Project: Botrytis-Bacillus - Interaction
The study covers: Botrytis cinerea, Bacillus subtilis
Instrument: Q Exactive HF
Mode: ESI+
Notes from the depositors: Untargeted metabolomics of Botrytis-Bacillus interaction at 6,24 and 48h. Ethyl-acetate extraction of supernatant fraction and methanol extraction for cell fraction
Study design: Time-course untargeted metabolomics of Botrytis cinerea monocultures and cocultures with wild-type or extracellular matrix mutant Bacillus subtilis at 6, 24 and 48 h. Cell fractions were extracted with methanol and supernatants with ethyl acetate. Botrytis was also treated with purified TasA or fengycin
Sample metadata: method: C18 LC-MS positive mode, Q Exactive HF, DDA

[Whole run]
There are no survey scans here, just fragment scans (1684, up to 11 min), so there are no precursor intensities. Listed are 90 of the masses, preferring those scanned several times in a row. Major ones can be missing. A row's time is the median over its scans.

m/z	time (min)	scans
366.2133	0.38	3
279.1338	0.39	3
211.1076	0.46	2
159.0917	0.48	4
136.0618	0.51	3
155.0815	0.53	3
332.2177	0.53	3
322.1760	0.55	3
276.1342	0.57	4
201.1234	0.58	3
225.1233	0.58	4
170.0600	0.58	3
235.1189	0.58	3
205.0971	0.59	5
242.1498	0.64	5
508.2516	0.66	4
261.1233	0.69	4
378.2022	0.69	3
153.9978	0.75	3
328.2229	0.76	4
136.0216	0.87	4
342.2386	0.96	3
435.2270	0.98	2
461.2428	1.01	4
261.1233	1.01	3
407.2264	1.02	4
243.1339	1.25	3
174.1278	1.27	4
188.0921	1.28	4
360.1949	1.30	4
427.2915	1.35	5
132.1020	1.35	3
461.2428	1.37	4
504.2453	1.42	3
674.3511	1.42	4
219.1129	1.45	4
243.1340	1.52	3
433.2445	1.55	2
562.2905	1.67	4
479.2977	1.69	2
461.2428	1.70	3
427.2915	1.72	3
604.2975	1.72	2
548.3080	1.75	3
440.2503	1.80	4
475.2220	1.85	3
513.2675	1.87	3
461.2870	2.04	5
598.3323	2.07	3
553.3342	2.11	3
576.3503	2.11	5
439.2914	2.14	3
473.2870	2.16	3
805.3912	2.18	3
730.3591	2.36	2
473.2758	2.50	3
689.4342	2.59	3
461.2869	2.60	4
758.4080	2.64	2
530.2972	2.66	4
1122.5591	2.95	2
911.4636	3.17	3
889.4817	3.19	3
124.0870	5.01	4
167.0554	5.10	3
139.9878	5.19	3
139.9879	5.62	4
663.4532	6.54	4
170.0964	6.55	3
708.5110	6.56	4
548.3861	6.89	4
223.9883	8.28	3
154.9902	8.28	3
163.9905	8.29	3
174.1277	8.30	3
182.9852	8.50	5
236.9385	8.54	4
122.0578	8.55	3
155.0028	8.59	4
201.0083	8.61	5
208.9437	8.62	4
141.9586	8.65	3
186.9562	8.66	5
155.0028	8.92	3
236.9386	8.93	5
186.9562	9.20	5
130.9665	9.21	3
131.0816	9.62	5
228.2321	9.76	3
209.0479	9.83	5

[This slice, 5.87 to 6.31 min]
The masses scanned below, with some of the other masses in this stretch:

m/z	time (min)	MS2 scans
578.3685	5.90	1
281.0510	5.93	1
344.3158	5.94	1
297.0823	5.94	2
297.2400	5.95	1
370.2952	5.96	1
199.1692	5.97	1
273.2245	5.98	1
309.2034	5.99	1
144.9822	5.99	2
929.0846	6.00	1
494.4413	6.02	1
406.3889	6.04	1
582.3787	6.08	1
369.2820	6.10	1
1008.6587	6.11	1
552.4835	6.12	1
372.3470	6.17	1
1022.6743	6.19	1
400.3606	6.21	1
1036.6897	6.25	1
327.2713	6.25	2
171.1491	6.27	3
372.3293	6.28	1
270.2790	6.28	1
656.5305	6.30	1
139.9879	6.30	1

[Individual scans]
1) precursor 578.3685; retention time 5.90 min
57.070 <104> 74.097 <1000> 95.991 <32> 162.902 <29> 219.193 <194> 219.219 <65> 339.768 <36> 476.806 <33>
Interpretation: Small ions: 74.097 C4H12N+, 57.070 C4H9+.

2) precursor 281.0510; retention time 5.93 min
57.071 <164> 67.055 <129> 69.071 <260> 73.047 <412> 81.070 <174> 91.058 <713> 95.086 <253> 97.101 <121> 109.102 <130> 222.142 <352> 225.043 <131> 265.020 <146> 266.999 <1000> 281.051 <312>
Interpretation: Reads as siloxane background ion. (p = 0.95)

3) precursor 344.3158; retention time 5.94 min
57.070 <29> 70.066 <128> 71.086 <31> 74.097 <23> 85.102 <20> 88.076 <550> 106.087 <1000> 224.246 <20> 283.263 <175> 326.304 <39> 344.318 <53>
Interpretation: [M+H]+ of C20H41NO3; probably N,N-bis(2-hydroxyethyl)hexadecanamide, CCCCCCCCCCCCCCCC(=O)N(CCO)CCO or a near isomer. (p = 0.77).
Annotated peaks: 344.318 C20H42NO3+ (precursor); 283.263 C18H35O2+ (C2H7NO lost); 106.087 C4H12NO2+; 88.076 C4H10NO+; 70.066 C4H8N+

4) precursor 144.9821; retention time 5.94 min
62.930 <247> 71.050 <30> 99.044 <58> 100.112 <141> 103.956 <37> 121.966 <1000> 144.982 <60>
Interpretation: Reads as inorganic or metal-containing ion. (p = 0.80)

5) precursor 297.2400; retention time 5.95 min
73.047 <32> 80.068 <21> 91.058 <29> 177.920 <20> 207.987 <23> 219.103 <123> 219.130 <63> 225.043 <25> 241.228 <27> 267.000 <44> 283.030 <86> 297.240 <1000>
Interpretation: Reads as siloxane background ion. This scan alone may not settle the call. (p = 0.93)

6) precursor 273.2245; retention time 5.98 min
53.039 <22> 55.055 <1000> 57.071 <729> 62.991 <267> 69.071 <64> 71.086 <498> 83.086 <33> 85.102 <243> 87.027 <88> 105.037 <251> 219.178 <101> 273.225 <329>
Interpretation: C16H33OS+; most likely C16H32OS as [M+H]+. No structure assigned. (p = 0.80).
Annotated peaks: 273.225 C16H33OS+ (precursor); 219.178 C12H27OS+ (C4H6 lost); 105.037 C4H9OS+; 87.027 C4H7S+; 85.102 C6H13+; 71.086 C5H11+; 69.071 C5H9+; 62.991 CH3OS+; 57.071 C4H9+; 55.055 C4H7+

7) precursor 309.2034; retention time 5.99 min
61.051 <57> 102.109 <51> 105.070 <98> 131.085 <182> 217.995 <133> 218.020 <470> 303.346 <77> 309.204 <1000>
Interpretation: Ion formula probably C16H30NaO4+. This scan alone may not settle the call.

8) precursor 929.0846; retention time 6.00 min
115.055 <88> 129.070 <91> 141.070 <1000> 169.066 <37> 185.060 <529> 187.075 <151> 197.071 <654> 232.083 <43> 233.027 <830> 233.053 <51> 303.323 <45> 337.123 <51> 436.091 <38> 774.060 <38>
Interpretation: Small ions: 141.070 C11H9+, 129.070 C10H9+, 115.055 C9H7+.

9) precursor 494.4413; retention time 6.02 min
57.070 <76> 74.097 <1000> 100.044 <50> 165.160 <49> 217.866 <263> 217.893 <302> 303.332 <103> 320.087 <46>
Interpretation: Small ions: 74.097 C4H12N+, 57.070 C4H9+.

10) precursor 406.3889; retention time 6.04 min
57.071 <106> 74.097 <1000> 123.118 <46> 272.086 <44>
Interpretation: Ion formula probably C23H52NO4+. (p = 0.57).
Annotated peaks: 74.097 C4H12N+; 57.071 C4H9+

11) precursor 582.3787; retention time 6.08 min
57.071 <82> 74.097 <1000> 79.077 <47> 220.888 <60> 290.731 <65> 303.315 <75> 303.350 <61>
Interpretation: Small ions: 74.097 C4H12N+. Formula candidates: C35H52NO6+ 0.18.

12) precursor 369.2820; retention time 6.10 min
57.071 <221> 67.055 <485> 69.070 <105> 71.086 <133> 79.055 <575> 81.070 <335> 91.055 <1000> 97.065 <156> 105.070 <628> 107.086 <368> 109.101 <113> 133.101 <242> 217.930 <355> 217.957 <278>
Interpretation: Small ions: 133.101 C10H13+, 109.101 C8H13+, 107.086 C8H11+, 105.070 C8H9+, 97.065 C6H9O+, 91.055 C7H7+, 81.070 C6H9+, 79.055 C6H7+, 71.086 C5H11+, 69.070 C5H9+, 67.055 C5H7+. Commonly read as 91.055 (benzyl or tropylium), though other structures fit. Formula candidates: C22H41O2S+ 0.29.

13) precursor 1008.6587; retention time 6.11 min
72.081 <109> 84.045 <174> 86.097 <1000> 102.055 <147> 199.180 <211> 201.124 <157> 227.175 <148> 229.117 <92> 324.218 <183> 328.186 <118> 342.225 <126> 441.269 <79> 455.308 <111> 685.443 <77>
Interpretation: C51H90N7O13+; most likely C51H89N7O13 as [M+H]+. No structure assigned. (p = 0.96).
Annotated peaks: 685.443 C39H61N2O8+; 441.269 C16H37N6O8+; 342.225 C14H28N7O3+; 227.175 C12H23N2O2+; 201.124 C9H17N2O3+; 199.180 C11H23N2O+; 102.055 C4H8NO2+; 86.097 C5H12N+; 84.045 C4H6NO+; 72.081 C4H10N+

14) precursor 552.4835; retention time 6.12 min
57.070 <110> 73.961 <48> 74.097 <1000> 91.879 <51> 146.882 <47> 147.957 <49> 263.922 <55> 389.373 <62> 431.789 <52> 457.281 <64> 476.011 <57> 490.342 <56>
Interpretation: Small ions: 74.097 C4H12N+, 57.070 C4H9+.

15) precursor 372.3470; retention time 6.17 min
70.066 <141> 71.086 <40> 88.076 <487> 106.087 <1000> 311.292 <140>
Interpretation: [M+H]+ of C22H45NO3; probably N,N-bis(2-hydroxyethyl)octadecanamide, CCCCCCCCCCCCCCCCCC(=O)N(CCO)CCO or a near isomer. (p = 0.77). Likely class: Fatty Acyls.
Annotated peaks: 106.087 C4H12NO2+; 88.076 C4H10NO+; 70.066 C4H8N+

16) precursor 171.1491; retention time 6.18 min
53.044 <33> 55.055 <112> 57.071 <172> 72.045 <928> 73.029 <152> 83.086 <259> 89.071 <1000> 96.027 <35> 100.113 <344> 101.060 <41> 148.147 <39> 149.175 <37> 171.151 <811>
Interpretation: Small ions: 100.113 C6H14N+, 89.071 C3H9N2O+, 83.086 C6H11+, 55.055 C4H7+.

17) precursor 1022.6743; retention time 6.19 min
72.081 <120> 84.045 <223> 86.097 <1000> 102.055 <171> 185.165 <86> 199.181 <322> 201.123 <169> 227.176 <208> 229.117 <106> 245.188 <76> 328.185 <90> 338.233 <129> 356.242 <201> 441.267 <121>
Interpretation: C52H92N7O13+; most likely C52H91N7O13 as [M+H]+. No structure assigned. (p = 0.97). Likely class: Peptidomimetics.
Annotated peaks: 441.267 C16H37N6O8+; 356.242 C17H32N4O4+•; 338.233 C19H32NO4+; 229.117 C8H15N5O3+•; 227.176 C12H23N2O2+; 201.123 C9H17N2O3+; 199.181 C11H23N2O+; 185.165 C10H21N2O+; 102.055 C4H8NO2+; 86.097 C5H12N+; 84.045 C4H6NO+; 72.081 C4H10N+

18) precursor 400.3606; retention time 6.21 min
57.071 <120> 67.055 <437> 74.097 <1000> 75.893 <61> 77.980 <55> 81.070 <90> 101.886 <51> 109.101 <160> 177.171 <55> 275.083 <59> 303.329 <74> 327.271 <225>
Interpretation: Small ions: 109.101 C8H13+, 81.070 C6H9+, 74.097 C4H12N+.

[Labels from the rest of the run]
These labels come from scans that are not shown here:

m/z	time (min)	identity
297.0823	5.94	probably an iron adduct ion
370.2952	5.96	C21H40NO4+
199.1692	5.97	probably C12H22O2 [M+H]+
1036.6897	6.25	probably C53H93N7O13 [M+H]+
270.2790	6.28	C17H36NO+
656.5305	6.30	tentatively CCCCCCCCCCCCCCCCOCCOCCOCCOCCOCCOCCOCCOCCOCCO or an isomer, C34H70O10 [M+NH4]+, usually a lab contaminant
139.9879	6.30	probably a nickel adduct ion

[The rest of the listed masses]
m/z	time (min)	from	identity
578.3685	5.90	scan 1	unknown
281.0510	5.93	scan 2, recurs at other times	probably a siloxane background ion (perhaps background, or a peak's tail)
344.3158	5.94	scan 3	likely N,N-bis(2-hydroxyethyl)hexadecanamide or an isomer, C20H41NO3 [M+H]+, usually a lab contaminant
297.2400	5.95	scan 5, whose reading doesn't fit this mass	unknown
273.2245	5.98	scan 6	probably C16H32OS [M+H]+
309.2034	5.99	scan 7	tentatively C16H30NaO4+
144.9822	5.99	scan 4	probably an inorganic or metal-containing ion
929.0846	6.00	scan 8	unknown
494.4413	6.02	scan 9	unknown
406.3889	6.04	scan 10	tentatively C23H52NO4+
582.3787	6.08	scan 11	unknown
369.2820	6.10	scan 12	unknown
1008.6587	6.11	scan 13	probably C51H89N7O13 [M+H]+
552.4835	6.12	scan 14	unknown
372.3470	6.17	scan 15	likely N,N-bis(2-hydroxyethyl)octadecanamide or an isomer, C22H45NO3 [M+H]+, usually a lab contaminant
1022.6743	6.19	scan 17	probably C52H91N7O13 [M+H]+
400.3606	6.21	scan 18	unknown
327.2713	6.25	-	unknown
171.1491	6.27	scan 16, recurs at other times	unknown (perhaps background, or a peak's tail)
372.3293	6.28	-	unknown